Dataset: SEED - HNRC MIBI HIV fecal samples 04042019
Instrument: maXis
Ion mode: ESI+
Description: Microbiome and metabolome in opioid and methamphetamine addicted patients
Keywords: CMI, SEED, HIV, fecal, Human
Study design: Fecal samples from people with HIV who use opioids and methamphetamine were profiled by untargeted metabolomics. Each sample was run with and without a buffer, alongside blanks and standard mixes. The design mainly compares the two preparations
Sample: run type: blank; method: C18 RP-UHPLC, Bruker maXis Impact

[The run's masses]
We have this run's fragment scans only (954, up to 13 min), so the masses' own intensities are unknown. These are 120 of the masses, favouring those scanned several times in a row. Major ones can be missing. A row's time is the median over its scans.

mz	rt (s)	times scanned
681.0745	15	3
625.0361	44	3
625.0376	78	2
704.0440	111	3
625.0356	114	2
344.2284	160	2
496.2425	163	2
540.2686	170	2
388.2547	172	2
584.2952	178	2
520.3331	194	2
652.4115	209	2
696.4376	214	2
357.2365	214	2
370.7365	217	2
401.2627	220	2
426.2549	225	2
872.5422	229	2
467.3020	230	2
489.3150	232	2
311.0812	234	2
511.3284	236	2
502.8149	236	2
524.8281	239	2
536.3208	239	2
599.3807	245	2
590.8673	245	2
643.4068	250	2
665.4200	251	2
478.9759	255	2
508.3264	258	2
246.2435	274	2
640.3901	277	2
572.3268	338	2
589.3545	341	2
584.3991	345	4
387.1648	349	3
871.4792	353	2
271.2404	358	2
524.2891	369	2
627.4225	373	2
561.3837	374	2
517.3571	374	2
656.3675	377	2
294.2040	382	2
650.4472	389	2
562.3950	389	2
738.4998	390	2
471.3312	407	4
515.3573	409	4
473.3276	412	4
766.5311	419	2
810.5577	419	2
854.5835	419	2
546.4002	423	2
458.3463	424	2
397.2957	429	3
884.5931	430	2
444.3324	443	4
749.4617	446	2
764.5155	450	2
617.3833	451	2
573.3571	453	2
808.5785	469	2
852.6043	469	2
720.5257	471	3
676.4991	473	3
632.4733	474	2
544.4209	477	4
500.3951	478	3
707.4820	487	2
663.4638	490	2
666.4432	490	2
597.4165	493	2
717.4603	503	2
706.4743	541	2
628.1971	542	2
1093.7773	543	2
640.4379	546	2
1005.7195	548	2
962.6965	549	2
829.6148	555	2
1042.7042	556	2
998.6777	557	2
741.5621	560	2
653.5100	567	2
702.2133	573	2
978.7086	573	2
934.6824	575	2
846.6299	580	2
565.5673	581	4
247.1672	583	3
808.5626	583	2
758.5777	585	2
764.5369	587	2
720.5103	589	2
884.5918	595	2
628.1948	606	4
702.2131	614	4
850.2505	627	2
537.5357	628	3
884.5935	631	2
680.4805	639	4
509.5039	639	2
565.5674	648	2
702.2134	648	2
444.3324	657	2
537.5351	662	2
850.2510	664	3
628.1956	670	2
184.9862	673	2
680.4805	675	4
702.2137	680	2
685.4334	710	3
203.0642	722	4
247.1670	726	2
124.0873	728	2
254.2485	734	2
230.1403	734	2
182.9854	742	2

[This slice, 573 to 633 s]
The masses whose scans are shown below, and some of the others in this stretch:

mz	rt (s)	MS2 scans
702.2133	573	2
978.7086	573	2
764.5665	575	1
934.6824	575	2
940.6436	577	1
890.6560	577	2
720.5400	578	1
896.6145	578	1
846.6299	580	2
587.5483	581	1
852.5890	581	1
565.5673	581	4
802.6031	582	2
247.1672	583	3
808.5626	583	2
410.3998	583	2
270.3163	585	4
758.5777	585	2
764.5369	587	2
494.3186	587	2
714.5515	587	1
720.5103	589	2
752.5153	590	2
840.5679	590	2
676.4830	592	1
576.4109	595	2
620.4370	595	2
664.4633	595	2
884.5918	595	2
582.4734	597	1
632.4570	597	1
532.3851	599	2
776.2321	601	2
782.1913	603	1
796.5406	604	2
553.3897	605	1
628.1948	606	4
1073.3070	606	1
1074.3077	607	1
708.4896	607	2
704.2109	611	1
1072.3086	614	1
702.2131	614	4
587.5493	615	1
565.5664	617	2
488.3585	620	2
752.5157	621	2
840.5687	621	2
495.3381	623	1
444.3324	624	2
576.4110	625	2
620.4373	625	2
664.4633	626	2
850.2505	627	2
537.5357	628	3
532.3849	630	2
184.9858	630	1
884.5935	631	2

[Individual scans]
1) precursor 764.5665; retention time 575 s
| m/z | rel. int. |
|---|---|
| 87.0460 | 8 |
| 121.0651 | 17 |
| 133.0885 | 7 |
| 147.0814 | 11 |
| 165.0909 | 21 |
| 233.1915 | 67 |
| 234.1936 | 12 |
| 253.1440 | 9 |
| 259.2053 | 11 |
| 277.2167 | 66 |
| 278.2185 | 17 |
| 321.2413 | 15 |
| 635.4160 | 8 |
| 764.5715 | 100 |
Likely formula C44H74O9 ([M+NH4]+, ion C44H78NO9+).
Annotated peaks: m/z 764.5715 C44H78NO9+ precursor | m/z 635.4160 C36H59O9+ loss of C8H19N | m/z 321.2413 C20H33O3+ | m/z 277.2167 C18H29O2+ | m/z 259.2053 C18H27O+ | m/z 253.1440 C14H21O4+ | m/z 233.1915 C16H25O+ | m/z 121.0651 C8H9O+
Candidates for C44H74O9 [M+NH4]+, with the chance of each: CCCCCCCCc1ccc(OCCOCCOCCOCCOCCOCCOCCOCCOc2ccc(CCCCCCCC)cc2)cc1 0.09 | CC(C)(C)CC(C)(C)c1ccc(OCCOCCOCCOCCOCCOCCOCCOCCOc2ccc(C(C)(C)CC(C)(C)C)cc2)cc1 (in silico) 0.07 | none of these 0.84

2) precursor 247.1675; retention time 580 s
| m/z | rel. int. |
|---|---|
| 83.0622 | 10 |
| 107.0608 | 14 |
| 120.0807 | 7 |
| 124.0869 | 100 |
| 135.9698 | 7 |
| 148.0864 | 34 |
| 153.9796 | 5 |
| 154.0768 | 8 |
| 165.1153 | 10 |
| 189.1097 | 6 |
Tentative composition C12H19N6+.
Annotated peaks: m/z 165.1153 C8H13N4+ loss of C4H6N2 | m/z 148.0864 C8H10N3+ loss of C4H9N3 | m/z 124.0869 C6H10N3+ loss of C6H9N3 | m/z 120.0807 C8H10N+ loss of C4H9N5 | m/z 107.0608 C6H7N2+ loss of C6H12N4

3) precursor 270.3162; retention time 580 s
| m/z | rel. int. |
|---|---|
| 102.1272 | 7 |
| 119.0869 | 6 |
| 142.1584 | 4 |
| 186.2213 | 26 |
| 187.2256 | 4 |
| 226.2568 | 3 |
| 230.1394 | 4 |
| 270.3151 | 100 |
Ion formula C18H40N+; adduct and structure open. Class: Organonitrogen compounds.
Annotated peaks: m/z 270.3151 C18H40N+ precursor | m/z 186.2213 C12H28N+ loss of C6H12 | m/z 142.1584 C9H20N+ loss of C9H20 | m/z 102.1272 C6H16N+ loss of C12H24

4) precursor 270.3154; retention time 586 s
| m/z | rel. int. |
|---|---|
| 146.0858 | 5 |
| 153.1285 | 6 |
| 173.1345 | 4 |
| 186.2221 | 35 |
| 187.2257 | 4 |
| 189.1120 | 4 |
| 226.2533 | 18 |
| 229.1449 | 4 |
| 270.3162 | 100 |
Ion formula C18H40N+; adduct and structure open. Class: Organonitrogen compounds.
Annotated peaks: m/z 270.3162 C18H40N+ precursor | m/z 226.2533 C15H32N+ loss of C3H8 | m/z 186.2221 C12H28N+ loss of C6H12

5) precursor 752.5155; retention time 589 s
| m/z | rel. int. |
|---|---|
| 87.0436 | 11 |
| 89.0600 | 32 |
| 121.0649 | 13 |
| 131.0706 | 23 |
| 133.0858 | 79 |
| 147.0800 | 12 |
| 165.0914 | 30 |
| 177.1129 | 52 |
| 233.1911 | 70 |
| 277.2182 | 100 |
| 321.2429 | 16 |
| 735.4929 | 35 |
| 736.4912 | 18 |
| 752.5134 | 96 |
[M+NH4]+ of C38H70O13; a weak lead is CC(C)(C)CC(C)(C)c1ccc(OCCOCCOCCOCCOCCOCCOCCOCCOCCOCCOCCOCCO)cc1 or something close to it.
Annotated peaks: m/z 752.5134 C38H74NO13+ precursor | m/z 736.4912 C37H70NO13+ loss of CH4 | m/z 735.4929 C38H71O13+ loss of NH3 | m/z 321.2429 C20H33O3+ | m/z 277.2182 C18H29O2+ | m/z 233.1911 C16H25O+ | m/z 121.0649 C8H9O+ | m/z 89.0600 C4H9O2+ | m/z 87.0436 C4H7O2+
Candidates for C38H70O13 [M+NH4]+, with the chance of each: CC(C)(C)CC(C)(C)c1ccc(OCCOCCOCCOCCOCCOCCOCCOCCOCCOCCOCCOCCO)cc1 0.30 | CCCCCCCCc1ccc(OCCOCCOCCOCCOCCOCCOCCOCCOCCOCCOCCOCCO)cc1 0.12 | none of these 0.58

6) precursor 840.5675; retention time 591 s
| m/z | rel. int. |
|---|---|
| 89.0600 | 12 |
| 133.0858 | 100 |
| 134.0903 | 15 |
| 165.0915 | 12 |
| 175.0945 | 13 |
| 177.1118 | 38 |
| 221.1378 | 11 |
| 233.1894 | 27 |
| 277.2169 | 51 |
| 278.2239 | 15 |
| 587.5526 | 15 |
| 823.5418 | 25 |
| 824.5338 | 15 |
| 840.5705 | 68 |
Likely formula C42H78O15 ([M+NH4]+, ion C42H82NO15+).
Annotated peaks: m/z 840.5705 C42H82NO15+ precursor | m/z 824.5338 C41H78NO15+ loss of CH4 | m/z 823.5418 C42H79O15+ loss of NH3 | m/z 277.2169 C18H29O2+ | m/z 233.1894 C16H25O+ | m/z 89.0600 C4H9O2+
Candidates for C42H78O15 [M+NH4]+, with the chance of each: Triton X-100.14, CC(C)(C)CC(C)(C)c1ccc(OCCOCCOCCOCCOCCOCCOCCOCCOCCOCCOCCOCCOCCOCCO)cc1 0.23 | CCCCCCCCc1ccc(OCCOCCOCCOCCOCCOCCOCCOCCOCCOCCOCCOCCOCCOCCO)cc1 0.11 | none of these 0.66

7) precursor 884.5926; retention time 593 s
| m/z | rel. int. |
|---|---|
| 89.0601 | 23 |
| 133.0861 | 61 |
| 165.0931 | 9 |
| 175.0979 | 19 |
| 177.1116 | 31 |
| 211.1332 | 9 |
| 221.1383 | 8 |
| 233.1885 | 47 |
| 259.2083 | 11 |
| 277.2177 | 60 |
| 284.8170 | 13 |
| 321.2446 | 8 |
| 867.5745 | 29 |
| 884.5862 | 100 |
Fragments with one fitting formula: 89.0601 C4H9O2+.

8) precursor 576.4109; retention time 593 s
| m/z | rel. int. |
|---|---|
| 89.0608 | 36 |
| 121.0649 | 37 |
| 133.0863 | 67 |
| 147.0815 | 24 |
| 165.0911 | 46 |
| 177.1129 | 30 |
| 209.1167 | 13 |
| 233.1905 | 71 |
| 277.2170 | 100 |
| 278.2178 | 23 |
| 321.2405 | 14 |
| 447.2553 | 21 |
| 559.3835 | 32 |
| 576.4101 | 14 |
[M+NH4]+ of C30H54O9; best candidate, uncertain: Anapoe-X-114, CC(C)(C)CC(C)(C)c1ccc(OCCOCCOCCOCCOCCOCCOCCOCCO)cc1.
Annotated peaks: m/z 576.4101 C30H58NO9+ precursor | m/z 559.3835 C30H55O9+ loss of NH3 | m/z 277.2170 C18H29O2+ | m/z 233.1905 C16H25O+ | m/z 209.1167 C12H17O3+ | m/z 121.0649 C8H9O+ | m/z 89.0608 C4H9O2+
Candidates for C30H54O9 [M+NH4]+, with the chance of each: Anapoe-X-114, CC(C)(C)CC(C)(C)c1ccc(OCCOCCOCCOCCOCCOCCOCCOCCO)cc1 0.59 | none of these 0.41

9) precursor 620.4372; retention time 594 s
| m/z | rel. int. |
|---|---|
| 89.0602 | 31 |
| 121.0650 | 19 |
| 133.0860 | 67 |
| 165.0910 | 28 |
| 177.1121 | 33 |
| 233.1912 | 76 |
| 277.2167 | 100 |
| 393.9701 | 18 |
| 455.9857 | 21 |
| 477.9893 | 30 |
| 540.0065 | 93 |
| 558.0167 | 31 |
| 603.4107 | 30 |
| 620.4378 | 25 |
[M+NH4]+ of C32H58O10; a weak lead is CCCCCCCCc1ccc(OCCOCCOCCOCCOCCOCCOCCOCCOCCO)cc1 or something close to it. Class: Benzene and substituted derivatives.
Annotated peaks: m/z 620.4378 C32H62NO10+ precursor | m/z 603.4107 C32H59O10+ loss of NH3 | m/z 277.2167 C18H29O2+ | m/z 233.1912 C16H25O+ | m/z 121.0650 C8H9O+ | m/z 89.0602 C4H9O2+

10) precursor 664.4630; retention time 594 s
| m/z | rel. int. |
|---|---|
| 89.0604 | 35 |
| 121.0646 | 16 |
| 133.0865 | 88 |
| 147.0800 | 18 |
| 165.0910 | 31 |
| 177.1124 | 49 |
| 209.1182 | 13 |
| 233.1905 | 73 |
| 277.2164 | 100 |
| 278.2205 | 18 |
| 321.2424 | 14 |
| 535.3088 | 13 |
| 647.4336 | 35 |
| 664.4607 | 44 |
Likely formula C34H62O11 ([M+NH4]+, ion C34H66NO11+).
Annotated peaks: m/z 664.4607 C34H66NO11+ precursor | m/z 647.4336 C34H63O11+ loss of NH3 | m/z 535.3088 C26H47O11+ loss of C8H19N | m/z 321.2424 C20H33O3+ | m/z 277.2164 C18H29O2+ | m/z 233.1905 C16H25O+ | m/z 209.1182 C12H17O3+ | m/z 121.0646 C8H9O+ | m/z 89.0604 C4H9O2+
Candidates for C34H62O11 [M+NH4]+, with the chance of each: Oxtoxynol-10, CC(C)(C)CC(C)(C)c1ccc(OCCOCCOCCOCCOCCOCCOCCOCCOCCOCCO)cc1 0.47 | CCCCCCCCc1ccc(OCCOCCOCCOCCOCCOCCOCCOCCOCCOCCO)cc1 0.09 | CCCCCC(C)(C)c1ccc(OCCOCCOCCOCCOCCOCCOCCOCCOCCOCCO)cc1 0.03 | none of these 0.41

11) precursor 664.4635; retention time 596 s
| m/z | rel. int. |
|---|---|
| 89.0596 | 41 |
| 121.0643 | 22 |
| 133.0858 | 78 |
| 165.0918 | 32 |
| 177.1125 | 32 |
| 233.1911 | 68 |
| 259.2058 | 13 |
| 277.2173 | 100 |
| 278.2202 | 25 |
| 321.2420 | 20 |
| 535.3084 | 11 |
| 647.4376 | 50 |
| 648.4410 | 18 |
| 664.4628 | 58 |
[M+NH4]+ of C34H62O11; best candidate, uncertain: Oxtoxynol-10, CC(C)(C)CC(C)(C)c1ccc(OCCOCCOCCOCCOCCOCCOCCOCCOCCOCCO)cc1. Class: Benzene and substituted derivatives.
Annotated peaks: m/z 664.4628 C34H66NO11+ precursor | m/z 647.4376 C34H63O11+ loss of NH3 | m/z 535.3084 C26H47O11+ loss of C8H19N | m/z 321.2420 C20H33O3+ | m/z 277.2173 C18H29O2+ | m/z 259.2058 C18H27O+ | m/z 233.1911 C16H25O+ | m/z 121.0643 C8H9O+ | m/z 89.0596 C4H9O2+
Candidates for C34H62O11 [M+NH4]+, with the chance of each: Oxtoxynol-10, CC(C)(C)CC(C)(C)c1ccc(OCCOCCOCCOCCOCCOCCOCCOCCOCCOCCO)cc1 0.59 | CCCCCCCCc1ccc(OCCOCCOCCOCCOCCOCCOCCOCCOCCOCCO)cc1 0.10 | CCCCCC(C)(C)c1ccc(OCCOCCOCCOCCOCCOCCOCCOCCOCCOCCO)cc1 0.04 | none of these 0.27

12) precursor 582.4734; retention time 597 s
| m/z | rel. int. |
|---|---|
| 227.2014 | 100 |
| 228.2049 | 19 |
Tentative composition C34H64NO6+.
Annotated peaks: m/z 227.2014 C14H27O2+

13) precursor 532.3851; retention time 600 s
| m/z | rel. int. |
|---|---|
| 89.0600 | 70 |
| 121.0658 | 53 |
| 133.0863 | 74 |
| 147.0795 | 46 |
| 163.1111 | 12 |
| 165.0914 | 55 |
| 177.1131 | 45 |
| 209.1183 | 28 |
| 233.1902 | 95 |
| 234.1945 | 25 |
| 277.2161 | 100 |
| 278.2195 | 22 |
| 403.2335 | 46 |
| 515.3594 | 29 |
[M+NH4]+ of C28H50O8, probably CC(C)(C)CC(C)(C)c1ccc(OCCOCCOCCOCCOCCOCCOCCO)cc1.
Annotated peaks: m/z 515.3594 C28H51O8+ loss of NH3 | m/z 403.2335 C20H35O8+ (*c1ccc(OCCOCCOCCOCCOCCOCCOCCO)cc1) | m/z 277.2161 C18H29O2+ (*CCOCCOc1ccc(C(C)(C)CC(C)(C)C)cc1) | m/z 233.1902 C16H25O+ (*CCOc1ccc(C(C)(C)CC(C)(C)C)cc1) | m/z 209.1183 C12H17O3+ | m/z 163.1111 C11H15O+ | m/z 121.0658 C8H9O+
Candidates for C28H50O8 [M+NH4]+, with the chance of each: CC(C)(C)CC(C)(C)c1ccc(OCCOCCOCCOCCOCCOCCOCCO)cc1 0.76 | none of these 0.24

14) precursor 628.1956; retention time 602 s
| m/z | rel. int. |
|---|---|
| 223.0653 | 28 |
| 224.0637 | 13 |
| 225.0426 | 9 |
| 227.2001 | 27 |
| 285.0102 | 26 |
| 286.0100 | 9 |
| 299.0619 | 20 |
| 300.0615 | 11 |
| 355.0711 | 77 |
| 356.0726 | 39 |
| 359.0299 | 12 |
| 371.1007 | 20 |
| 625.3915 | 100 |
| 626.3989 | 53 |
Reads as siloxane background ion. A better scan would help confirm this.

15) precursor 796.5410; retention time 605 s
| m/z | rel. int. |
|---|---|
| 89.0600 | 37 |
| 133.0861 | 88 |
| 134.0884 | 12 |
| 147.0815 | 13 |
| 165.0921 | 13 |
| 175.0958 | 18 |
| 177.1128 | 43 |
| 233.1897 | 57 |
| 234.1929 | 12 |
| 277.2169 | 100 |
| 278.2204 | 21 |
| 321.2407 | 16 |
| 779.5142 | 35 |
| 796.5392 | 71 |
[M+NH4]+ of C40H74O14; a weak lead is Triton X-100.13, CC(C)(C)CC(C)(C)c1ccc(OCCOCCOCCOCCOCCOCCOCCOCCOCCOCCOCCOCCOCCO)cc1 or something close to it.
Annotated peaks: m/z 796.5392 C40H78NO14+ precursor | m/z 779.5142 C40H75O14+ loss of NH3 | m/z 321.2407 C20H33O3+ | m/z 277.2169 C18H29O2+ | m/z 233.1897 C16H25O+ | m/z 89.0600 C4H9O2+
Candidates for C40H74O14 [M+NH4]+, with the chance of each: Triton X-100.13, CC(C)(C)CC(C)(C)c1ccc(OCCOCCOCCOCCOCCOCCOCCOCCOCCOCCOCCOCCOCCO)cc1 0.33 | CCCCCCCCc1ccc(OCCOCCOCCOCCOCCOCCOCCOCCOCCOCCOCCOCCOCCO)cc1 0.11 | none of these 0.56

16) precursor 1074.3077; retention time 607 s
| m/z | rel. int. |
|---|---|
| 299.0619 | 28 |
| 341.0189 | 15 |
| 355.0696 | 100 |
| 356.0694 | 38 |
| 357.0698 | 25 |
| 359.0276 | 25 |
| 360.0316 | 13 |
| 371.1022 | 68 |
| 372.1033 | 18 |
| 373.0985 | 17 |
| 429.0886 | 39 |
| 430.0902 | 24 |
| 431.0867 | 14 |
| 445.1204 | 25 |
Reads as siloxane background ion.

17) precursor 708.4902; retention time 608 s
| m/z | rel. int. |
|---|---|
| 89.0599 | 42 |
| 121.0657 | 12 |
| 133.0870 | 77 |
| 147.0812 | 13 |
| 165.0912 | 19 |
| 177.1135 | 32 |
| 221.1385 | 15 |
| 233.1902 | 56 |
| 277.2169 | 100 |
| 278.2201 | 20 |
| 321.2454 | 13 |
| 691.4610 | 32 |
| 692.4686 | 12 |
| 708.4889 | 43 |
Likely formula C36H66O12 ([M+NH4]+, ion C36H70NO12+).
Annotated peaks: m/z 708.4889 C36H70NO12+ precursor | m/z 691.4610 C36H67O12+ loss of NH3 | m/z 277.2169 C18H29O2+ | m/z 233.1902 C16H25O+ | m/z 121.0657 C8H9O+ | m/z 89.0599 C4H9O2+
Candidates for C36H66O12 [M+NH4]+, with the chance of each: Octoxynol-11, CC(C)(C)CC(C)(C)c1ccc(OCCOCCOCCOCCOCCOCCOCCOCCOCCOCCOCCO)cc1 0.26 | CCCCCCCCc1ccc(OCCOCCOCCOCCOCCOCCOCCOCCOCCOCCOCCO)cc1 0.20 | none of these 0.54

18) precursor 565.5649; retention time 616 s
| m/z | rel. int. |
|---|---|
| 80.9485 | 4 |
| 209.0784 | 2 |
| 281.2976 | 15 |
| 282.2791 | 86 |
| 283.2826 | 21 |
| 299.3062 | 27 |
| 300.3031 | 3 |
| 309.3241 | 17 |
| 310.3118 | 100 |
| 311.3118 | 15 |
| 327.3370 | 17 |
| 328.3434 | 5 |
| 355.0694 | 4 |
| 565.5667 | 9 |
Likely N-[2-(hexadecanoylamino)ethyl]octadecanamide, CCCCCCCCCCCCCCCCCC(=O)NCCNC(=O)CCCCCCCCCCCCCCC or a close isomer (C36H72N2O2, [M+H]+). Class: Fatty Acyls.
Annotated peaks: m/z 565.5667 C36H73N2O2+ precursor | m/z 327.3370 C20H43N2O+ | m/z 310.3118 C20H40NO+ | m/z 299.3062 C18H39N2O+ | m/z 282.2791 C18H36NO+ | m/z 281.2976 C18H37N2+

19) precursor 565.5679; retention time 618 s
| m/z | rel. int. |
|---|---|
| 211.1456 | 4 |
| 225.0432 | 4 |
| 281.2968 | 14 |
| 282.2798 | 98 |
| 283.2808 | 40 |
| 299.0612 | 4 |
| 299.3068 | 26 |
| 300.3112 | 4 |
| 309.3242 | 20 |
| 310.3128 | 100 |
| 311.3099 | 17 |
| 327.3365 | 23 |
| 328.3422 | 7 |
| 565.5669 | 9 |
Likely N-[2-(hexadecanoylamino)ethyl]octadecanamide, CCCCCCCCCCCCCCCCCC(=O)NCCNC(=O)CCCCCCCCCCCCCCC or a close isomer (C36H72N2O2, [M+H]+). Class: Fatty Acyls.
Annotated peaks: m/z 565.5669 C36H73N2O2+ precursor | m/z 327.3365 C20H43N2O+ | m/z 310.3128 C20H40NO+ | m/z 299.3068 C18H39N2O+ | m/z 282.2798 C18H36NO+ | m/z 281.2968 C18H37N2+

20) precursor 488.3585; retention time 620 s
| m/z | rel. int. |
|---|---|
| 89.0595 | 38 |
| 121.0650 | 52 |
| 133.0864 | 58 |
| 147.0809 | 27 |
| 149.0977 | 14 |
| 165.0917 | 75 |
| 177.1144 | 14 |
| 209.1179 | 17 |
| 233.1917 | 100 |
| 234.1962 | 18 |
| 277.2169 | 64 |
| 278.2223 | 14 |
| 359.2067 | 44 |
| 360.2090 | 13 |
[M+NH4]+ of C26H46O7; a weak lead is CC(C)(C)CC(C)(C)c1ccc(OCCOCCOCCOCCOCCOCCO)cc1 or something close to it. Class: Benzene and substituted derivatives.
Annotated peaks: m/z 359.2067 C18H31O7+ loss of C8H19N | m/z 233.1917 C16H25O+ | m/z 209.1179 C12H17O3+ | m/z 149.0977 C10H13O+ | m/z 121.0650 C8H9O+
Candidates for C26H46O7 [M+NH4]+, with the chance of each: CC(C)(C)CC(C)(C)c1ccc(OCCOCCOCCOCCOCCOCCO)cc1 0.40 | none of these 0.60

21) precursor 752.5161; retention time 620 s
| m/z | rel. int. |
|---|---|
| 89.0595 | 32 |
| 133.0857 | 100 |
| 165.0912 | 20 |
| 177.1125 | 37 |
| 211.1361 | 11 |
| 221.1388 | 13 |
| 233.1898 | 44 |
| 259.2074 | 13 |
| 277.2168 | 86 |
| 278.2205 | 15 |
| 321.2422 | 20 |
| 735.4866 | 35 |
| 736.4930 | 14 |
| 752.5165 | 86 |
[M+NH4]+ of C38H70O13; a weak lead is CC(C)(C)CC(C)(C)c1ccc(OCCOCCOCCOCCOCCOCCOCCOCCOCCOCCOCCOCCO)cc1 or something close to it.
Annotated peaks: m/z 752.5165 C38H74NO13+ precursor | m/z 735.4866 C38H71O13+ loss of NH3 | m/z 321.2422 C20H33O3+ | m/z 277.2168 C18H29O2+ | m/z 259.2074 C18H27O+ | m/z 233.1898 C16H25O+ | m/z 89.0595 C4H9O2+
Candidates for C38H70O13 [M+NH4]+, with the chance of each: CC(C)(C)CC(C)(C)c1ccc(OCCOCCOCCOCCOCCOCCOCCOCCOCCOCCOCCOCCO)cc1 0.30 | CCCCCCCCc1ccc(OCCOCCOCCOCCOCCOCCOCCOCCOCCOCCOCCOCCO)cc1 0.12 | none of these 0.58

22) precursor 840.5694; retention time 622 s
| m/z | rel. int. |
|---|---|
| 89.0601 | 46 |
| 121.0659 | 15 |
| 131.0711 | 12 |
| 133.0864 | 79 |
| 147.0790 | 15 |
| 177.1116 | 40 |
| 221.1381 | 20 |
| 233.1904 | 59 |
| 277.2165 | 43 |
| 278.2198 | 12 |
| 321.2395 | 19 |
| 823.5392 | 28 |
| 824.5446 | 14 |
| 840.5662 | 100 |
Likely formula C42H78O15 ([M+NH4]+, ion C42H82NO15+).
Annotated peaks: m/z 840.5662 C42H82NO15+ precursor | m/z 823.5392 C42H79O15+ loss of NH3 | m/z 277.2165 C18H29O2+ | m/z 233.1904 C16H25O+ | m/z 121.0659 C8H9O+ | m/z 89.0601 C4H9O2+

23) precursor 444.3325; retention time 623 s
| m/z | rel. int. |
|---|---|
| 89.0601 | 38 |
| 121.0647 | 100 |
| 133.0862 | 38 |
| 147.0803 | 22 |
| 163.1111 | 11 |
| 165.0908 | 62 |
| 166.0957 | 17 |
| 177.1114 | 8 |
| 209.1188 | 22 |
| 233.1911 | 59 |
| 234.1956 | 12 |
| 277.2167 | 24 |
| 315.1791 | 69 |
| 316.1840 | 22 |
[M+NH4]+ of C24H42O6; best candidate, uncertain: CC(C)(C)CC(C)(C)c1ccc(OCCOCCOCCOCCOCCO)cc1. Class: Benzene and substituted derivatives.
Annotated peaks: m/z 315.1791 C16H27O6+ loss of C8H19N | m/z 233.1911 C16H25O+ | m/z 209.1188 C12H17O3+ | m/z 163.1111 C11H15O+ | m/z 121.0647 C8H9O+
Candidates for C24H42O6 [M+NH4]+, with the chance of each: CC(C)(C)CC(C)(C)c1ccc(OCCOCCOCCOCCOCCO)cc1 0.68 | CCCCCC(C)(C)c1ccc(OCCOCCOCCOCCOCCO)cc1 0.04 | none of these 0.28

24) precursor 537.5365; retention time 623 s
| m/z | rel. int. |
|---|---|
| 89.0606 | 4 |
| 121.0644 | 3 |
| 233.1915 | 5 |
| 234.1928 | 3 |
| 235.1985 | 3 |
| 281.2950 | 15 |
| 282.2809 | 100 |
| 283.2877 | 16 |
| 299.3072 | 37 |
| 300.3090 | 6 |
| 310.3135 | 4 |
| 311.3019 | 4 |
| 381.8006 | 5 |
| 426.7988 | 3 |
[M+H]+ of C34H68N2O2; a weak lead is N-[2-(hexadecanoylamino)ethyl]hexadecanamide, CCCCCCCCCCCCCCCC(=O)NCCNC(=O)CCCCCCCCCCCCCCC or something close to it. Class: Fatty Acyls.
Annotated peaks: m/z 299.3072 C18H39N2O+ | m/z 282.2809 C18H36NO+ | m/z 281.2950 C18H37N2+ | m/z 233.1915 C16H25O+

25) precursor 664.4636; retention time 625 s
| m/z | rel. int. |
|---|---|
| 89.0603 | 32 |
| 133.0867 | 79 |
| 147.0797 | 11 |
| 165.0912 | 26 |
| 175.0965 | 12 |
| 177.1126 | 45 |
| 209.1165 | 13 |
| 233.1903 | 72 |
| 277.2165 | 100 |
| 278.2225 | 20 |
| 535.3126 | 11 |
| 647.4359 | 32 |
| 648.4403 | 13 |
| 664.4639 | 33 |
Likely formula C34H62O11 ([M+NH4]+, ion C34H66NO11+).
Annotated peaks: m/z 664.4639 C34H66NO11+ precursor | m/z 647.4359 C34H63O11+ loss of NH3 | m/z 535.3126 C26H47O11+ loss of C8H19N | m/z 277.2165 C18H29O2+ | m/z 233.1903 C16H25O+ | m/z 209.1165 C12H17O3+ | m/z 89.0603 C4H9O2+
Candidates for C34H62O11 [M+NH4]+, with the chance of each: Oxtoxynol-10, CC(C)(C)CC(C)(C)c1ccc(OCCOCCOCCOCCOCCOCCOCCOCCOCCOCCO)cc1 0.47 | CCCCCCCCc1ccc(OCCOCCOCCOCCOCCOCCOCCOCCOCCOCCO)cc1 0.09 | CCCCCC(C)(C)c1ccc(OCCOCCOCCOCCOCCOCCOCCOCCOCCOCCO)cc1 0.03 | none of these 0.41

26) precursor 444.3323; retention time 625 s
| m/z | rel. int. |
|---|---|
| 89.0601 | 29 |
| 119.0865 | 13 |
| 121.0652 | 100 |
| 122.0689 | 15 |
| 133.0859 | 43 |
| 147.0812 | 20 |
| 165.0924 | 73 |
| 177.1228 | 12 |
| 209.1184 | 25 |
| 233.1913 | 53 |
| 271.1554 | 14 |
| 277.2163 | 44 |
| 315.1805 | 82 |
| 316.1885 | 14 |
[M+NH4]+ of C24H42O6; best candidate, uncertain: CC(C)(C)CC(C)(C)c1ccc(OCCOCCOCCOCCOCCO)cc1. Class: Benzene and substituted derivatives.
Annotated peaks: m/z 315.1805 C16H27O6+ loss of C8H19N | m/z 271.1554 C14H23O5+ loss of C10H23NO | m/z 233.1913 C16H25O+ | m/z 209.1184 C12H17O3+ | m/z 121.0652 C8H9O+ | m/z 119.0865 C9H11+
Candidates for C24H42O6 [M+NH4]+, with the chance of each: CC(C)(C)CC(C)(C)c1ccc(OCCOCCOCCOCCOCCO)cc1 0.68 | CCCCCC(C)(C)c1ccc(OCCOCCOCCOCCOCCO)cc1 0.04 | none of these 0.28

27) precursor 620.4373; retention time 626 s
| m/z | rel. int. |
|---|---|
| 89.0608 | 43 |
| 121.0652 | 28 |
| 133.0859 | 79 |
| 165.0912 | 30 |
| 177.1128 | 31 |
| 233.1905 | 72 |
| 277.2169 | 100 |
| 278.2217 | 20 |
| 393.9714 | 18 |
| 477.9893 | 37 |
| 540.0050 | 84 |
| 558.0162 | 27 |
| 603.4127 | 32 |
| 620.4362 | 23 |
[M+NH4]+ of C32H58O10; a weak lead is CCCCCCCCc1ccc(OCCOCCOCCOCCOCCOCCOCCOCCOCCO)cc1 or something close to it. Class: Benzene and substituted derivatives.
Annotated peaks: m/z 620.4362 C32H62NO10+ precursor | m/z 603.4127 C32H59O10+ loss of NH3 | m/z 277.2169 C18H29O2+ | m/z 233.1905 C16H25O+ | m/z 121.0652 C8H9O+ | m/z 89.0608 C4H9O2+

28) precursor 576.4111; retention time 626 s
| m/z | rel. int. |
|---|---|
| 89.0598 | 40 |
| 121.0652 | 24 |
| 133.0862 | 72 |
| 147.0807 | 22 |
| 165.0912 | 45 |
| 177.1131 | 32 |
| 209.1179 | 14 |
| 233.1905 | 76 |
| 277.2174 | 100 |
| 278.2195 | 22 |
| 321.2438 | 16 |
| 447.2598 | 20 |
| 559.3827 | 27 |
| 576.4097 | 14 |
[M+NH4]+ of C30H54O9; best candidate, uncertain: Anapoe-X-114, CC(C)(C)CC(C)(C)c1ccc(OCCOCCOCCOCCOCCOCCOCCOCCO)cc1.
Annotated peaks: m/z 576.4097 C30H58NO9+ precursor | m/z 559.3827 C30H55O9+ loss of NH3 | m/z 447.2598 C22H39O9+ loss of C8H19N | m/z 277.2174 C18H29O2+ | m/z 233.1905 C16H25O+ | m/z 209.1179 C12H17O3+ | m/z 121.0652 C8H9O+ | m/z 89.0598 C4H9O2+
Candidates for C30H54O9 [M+NH4]+, with the chance of each: Anapoe-X-114, CC(C)(C)CC(C)(C)c1ccc(OCCOCCOCCOCCOCCOCCOCCOCCO)cc1 0.59 | none of these 0.41

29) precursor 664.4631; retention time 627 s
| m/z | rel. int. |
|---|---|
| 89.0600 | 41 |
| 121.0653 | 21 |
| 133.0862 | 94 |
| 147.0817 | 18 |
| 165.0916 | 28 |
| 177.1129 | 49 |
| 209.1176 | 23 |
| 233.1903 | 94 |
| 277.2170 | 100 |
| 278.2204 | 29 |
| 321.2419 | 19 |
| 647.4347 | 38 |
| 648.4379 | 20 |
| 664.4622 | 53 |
Likely formula C34H62O11 ([M+NH4]+, ion C34H66NO11+).
Annotated peaks: m/z 664.4622 C34H66NO11+ precursor | m/z 648.4379 C33H62NO11+ loss of CH4 | m/z 647.4347 C34H63O11+ loss of NH3 | m/z 321.2419 C20H33O3+ | m/z 277.2170 C18H29O2+ | m/z 233.1903 C16H25O+ | m/z 209.1176 C12H17O3+ | m/z 121.0653 C8H9O+ | m/z 89.0600 C4H9O2+
Candidates for C34H62O11 [M+NH4]+, with the chance of each: Oxtoxynol-10, CC(C)(C)CC(C)(C)c1ccc(OCCOCCOCCOCCOCCOCCOCCOCCOCCOCCO)cc1 0.47 | CCCCCCCCc1ccc(OCCOCCOCCOCCOCCOCCOCCOCCOCCOCCO)cc1 0.09 | CCCCCC(C)(C)c1ccc(OCCOCCOCCOCCOCCOCCOCCOCCOCCOCCO)cc1 0.03 | none of these 0.41

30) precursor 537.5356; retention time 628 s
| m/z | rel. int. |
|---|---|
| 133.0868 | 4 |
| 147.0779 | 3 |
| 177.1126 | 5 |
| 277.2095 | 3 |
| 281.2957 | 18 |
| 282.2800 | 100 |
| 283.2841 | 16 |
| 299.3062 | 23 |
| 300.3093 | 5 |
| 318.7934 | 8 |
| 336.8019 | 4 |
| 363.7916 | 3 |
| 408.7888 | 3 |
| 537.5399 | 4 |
Tentative composition C34H69N2O2+. This spectrum alone may not be enough to confirm it.
Annotated peaks: m/z 537.5399 C34H69N2O2+ precursor | m/z 299.3062 C18H39N2O+ | m/z 282.2800 C18H36NO+ | m/z 281.2957 C18H37N2+
Candidates for C34H68N2O2 [M+H]+, with the chance of each: N-[2-(hexadecanoylamino)ethyl]hexadecanamide, CCCCCCCCCCCCCCCC(=O)NCCNC(=O)CCCCCCCCCCCCCCC 0.38 | none of these 0.62

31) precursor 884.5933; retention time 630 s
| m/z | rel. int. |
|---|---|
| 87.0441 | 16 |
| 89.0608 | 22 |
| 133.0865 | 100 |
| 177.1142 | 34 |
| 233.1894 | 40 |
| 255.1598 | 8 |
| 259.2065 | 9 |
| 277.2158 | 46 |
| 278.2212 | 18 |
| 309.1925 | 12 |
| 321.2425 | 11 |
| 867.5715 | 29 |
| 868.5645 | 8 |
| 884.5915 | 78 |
Tentative composition C44H86NO16+. A better scan would help confirm this.
Annotated peaks: m/z 884.5915 C44H86NO16+ precursor | m/z 868.5645 C43H82NO16+ loss of CH4 | m/z 867.5715 C44H83O16+ loss of NH3 | m/z 321.2425 C20H33O3+ | m/z 309.1925 C14H29O7+ | m/z 277.2158 C18H29O2+ | m/z 259.2065 C18H27O+ | m/z 255.1598 C14H23O4+ | m/z 233.1894 C16H25O+ | m/z 89.0608 C4H9O2+ | m/z 87.0441 C4H7O2+

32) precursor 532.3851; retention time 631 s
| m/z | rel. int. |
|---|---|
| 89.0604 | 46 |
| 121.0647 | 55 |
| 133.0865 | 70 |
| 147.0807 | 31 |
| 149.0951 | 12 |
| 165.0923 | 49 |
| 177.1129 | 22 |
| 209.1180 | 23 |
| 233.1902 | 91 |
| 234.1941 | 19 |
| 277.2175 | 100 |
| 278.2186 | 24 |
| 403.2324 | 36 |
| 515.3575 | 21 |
[M+NH4]+ of C28H50O8, probably CC(C)(C)CC(C)(C)c1ccc(OCCOCCOCCOCCOCCOCCOCCO)cc1. Class: Benzene and substituted derivatives.
Annotated peaks: m/z 515.3575 C28H51O8+ loss of NH3 | m/z 403.2324 C20H35O8+ (*c1ccc(OCCOCCOCCOCCOCCOCCOCCO)cc1) | m/z 277.2175 C18H29O2+ (*CCOCCOc1ccc(C(C)(C)CC(C)(C)C)cc1) | m/z 233.1902 C16H25O+ (*CCOc1ccc(C(C)(C)CC(C)(C)C)cc1) | m/z 209.1180 C12H17O3+ | m/z 149.0951 C10H13O+ | m/z 121.0647 C8H9O+
Candidates for C28H50O8 [M+NH4]+, with the chance of each: CC(C)(C)CC(C)(C)c1ccc(OCCOCCOCCOCCOCCOCCOCCO)cc1 0.76 | none of these 0.24

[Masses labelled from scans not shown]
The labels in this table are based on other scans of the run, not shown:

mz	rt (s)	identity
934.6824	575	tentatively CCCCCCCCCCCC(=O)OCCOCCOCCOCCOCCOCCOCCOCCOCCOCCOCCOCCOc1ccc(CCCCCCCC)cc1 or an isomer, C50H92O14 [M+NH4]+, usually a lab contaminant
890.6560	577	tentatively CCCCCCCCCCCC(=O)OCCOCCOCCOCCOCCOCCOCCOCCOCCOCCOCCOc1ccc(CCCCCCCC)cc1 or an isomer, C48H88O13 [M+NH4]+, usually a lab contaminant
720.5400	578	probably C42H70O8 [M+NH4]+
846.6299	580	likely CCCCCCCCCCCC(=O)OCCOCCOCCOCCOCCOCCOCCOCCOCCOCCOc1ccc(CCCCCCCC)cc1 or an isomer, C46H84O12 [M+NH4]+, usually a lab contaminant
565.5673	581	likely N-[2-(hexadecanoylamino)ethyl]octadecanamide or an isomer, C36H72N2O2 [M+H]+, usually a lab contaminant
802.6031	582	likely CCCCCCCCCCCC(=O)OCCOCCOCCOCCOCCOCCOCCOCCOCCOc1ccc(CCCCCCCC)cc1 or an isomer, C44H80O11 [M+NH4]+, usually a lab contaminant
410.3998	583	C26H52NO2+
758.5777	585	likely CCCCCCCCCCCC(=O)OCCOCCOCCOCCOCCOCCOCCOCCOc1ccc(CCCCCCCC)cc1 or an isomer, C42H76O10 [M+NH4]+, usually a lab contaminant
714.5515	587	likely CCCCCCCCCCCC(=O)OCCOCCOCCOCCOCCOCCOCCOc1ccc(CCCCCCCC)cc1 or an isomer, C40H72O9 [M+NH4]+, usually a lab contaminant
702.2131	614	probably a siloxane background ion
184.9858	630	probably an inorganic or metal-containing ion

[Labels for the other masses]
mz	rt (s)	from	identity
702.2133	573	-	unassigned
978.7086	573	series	likely an ethoxylated polymer, in a series 44.026 Da apart in neutral mass
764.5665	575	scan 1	probably C44H74O9 [M+NH4]+
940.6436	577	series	likely an ethoxylated polymer, in a series 44.026 Da apart in neutral mass
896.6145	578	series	likely an ethoxylated polymer, in a series 44.026 Da apart in neutral mass
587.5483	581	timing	probably [M+Na]+ of the molecule that gives 565.5673 (likely N-[2-(hexadecanoylamino)ethyl]octadecanamide or an isomer), usually a lab contaminant
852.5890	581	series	likely an ethoxylated polymer, in a series 44.026 Da apart in neutral mass
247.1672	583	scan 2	tentatively C12H19N6+
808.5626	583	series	likely an ethoxylated polymer, in a series 44.026 Da apart in neutral mass
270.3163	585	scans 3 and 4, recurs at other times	C18H40N+ (perhaps background, or a peak's tail)
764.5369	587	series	likely an ethoxylated polymer, in a series 44.026 Da apart in neutral mass
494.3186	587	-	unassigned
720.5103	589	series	likely an ethoxylated polymer, in a series 44.026 Da apart in neutral mass
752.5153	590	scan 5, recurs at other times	tentatively CC(C)(C)CC(C)(C)c1ccc(OCCOCCOCCOCCOCCOCCOCCOCCOCCOCCOCCOCCO)cc1 or an isomer, C38H70O13 [M+NH4]+, usually a lab contaminant (perhaps background, or a peak's tail)
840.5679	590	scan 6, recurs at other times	probably C42H78O15 [M+NH4]+ (perhaps background, or a peak's tail)
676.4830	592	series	likely an ethoxylated polymer, in a series 44.026 Da apart in neutral mass
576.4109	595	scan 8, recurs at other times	tentatively Anapoe-X-114, C30H54O9 [M+NH4]+, usually a lab contaminant (perhaps background, or a peak's tail)
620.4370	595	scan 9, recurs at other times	tentatively CCCCCCCCc1ccc(OCCOCCOCCOCCOCCOCCOCCOCCOCCO)cc1 or an isomer, C32H58O10 [M+NH4]+, usually a lab contaminant (perhaps background, or a peak's tail)
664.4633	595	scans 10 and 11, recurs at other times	tentatively Oxtoxynol-10, C34H62O11 [M+NH4]+, usually a lab contaminant (perhaps background, or a peak's tail)
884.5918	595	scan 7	unassigned
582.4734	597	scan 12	tentatively C34H64NO6+
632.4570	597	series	likely an ethoxylated polymer, in a series 44.026 Da apart in neutral mass
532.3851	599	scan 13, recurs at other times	likely CC(C)(C)CC(C)(C)c1ccc(OCCOCCOCCOCCOCCOCCOCCO)cc1, C28H50O8 [M+NH4]+, usually a lab contaminant (perhaps background, or a peak's tail)
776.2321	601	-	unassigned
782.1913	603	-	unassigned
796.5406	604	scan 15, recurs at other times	tentatively Triton X-100.13 or an isomer, C40H74O14 [M+NH4]+, usually a lab contaminant (perhaps background, or a peak's tail)
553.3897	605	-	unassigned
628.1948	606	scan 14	probably a siloxane background ion
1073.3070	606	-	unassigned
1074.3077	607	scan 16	probably a siloxane background ion
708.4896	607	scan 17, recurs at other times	probably C36H66O12 [M+NH4]+ (perhaps background, or a peak's tail)
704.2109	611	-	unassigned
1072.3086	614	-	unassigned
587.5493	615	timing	probably [M+Na]+ of the molecule that gives 565.5664 (likely N-[2-(hexadecanoylamino)ethyl]octadecanamide or an isomer), usually a lab contaminant
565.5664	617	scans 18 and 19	likely N-[2-(hexadecanoylamino)ethyl]octadecanamide or an isomer, C36H72N2O2 [M+H]+, usually a lab contaminant
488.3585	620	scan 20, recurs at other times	tentatively CC(C)(C)CC(C)(C)c1ccc(OCCOCCOCCOCCOCCOCCO)cc1 or an isomer, C26H46O7 [M+NH4]+, usually a lab contaminant (perhaps background, or a peak's tail)
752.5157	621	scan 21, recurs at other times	tentatively CC(C)(C)CC(C)(C)c1ccc(OCCOCCOCCOCCOCCOCCOCCOCCOCCOCCOCCOCCO)cc1 or an isomer, C38H70O13 [M+NH4]+, usually a lab contaminant (perhaps background, or a peak's tail)
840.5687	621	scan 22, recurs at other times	probably C42H78O15 [M+NH4]+ (perhaps background, or a peak's tail)
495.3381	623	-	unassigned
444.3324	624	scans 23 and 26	tentatively CC(C)(C)CC(C)(C)c1ccc(OCCOCCOCCOCCOCCO)cc1, C24H42O6 [M+NH4]+, usually a lab contaminant
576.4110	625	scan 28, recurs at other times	tentatively Anapoe-X-114, C30H54O9 [M+NH4]+, usually a lab contaminant (perhaps background, or a peak's tail)
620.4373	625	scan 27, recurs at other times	tentatively CCCCCCCCc1ccc(OCCOCCOCCOCCOCCOCCOCCOCCOCCO)cc1 or an isomer, C32H58O10 [M+NH4]+, usually a lab contaminant (perhaps background, or a peak's tail)
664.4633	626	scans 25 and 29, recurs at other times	probably C34H62O11 [M+NH4]+ (perhaps background, or a peak's tail)
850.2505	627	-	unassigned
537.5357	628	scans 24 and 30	tentatively N-[2-(hexadecanoylamino)ethyl]hexadecanamide or an isomer, C34H68N2O2 [M+H]+, usually a lab contaminant
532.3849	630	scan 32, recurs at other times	likely CC(C)(C)CC(C)(C)c1ccc(OCCOCCOCCOCCOCCOCCOCCO)cc1, C28H50O8 [M+NH4]+, usually a lab contaminant (perhaps background, or a peak's tail)
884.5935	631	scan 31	tentatively C44H86NO16+

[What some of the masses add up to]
- At 581 s, 2 masses probably come from one molecule, likely N-[2-(hexadecanoylamino)ethyl]octadecanamide or an isomer (C36H72N2O2), usually a lab contaminant: 565.5673 [M+H]+ and 587.5483 [M+Na]+.
- At 617 s, 2 masses probably come from one molecule, likely N-[2-(hexadecanoylamino)ethyl]octadecanamide or an isomer (C36H72N2O2), usually a lab contaminant: 565.5664 [M+H]+ and 587.5493 [M+Na]+.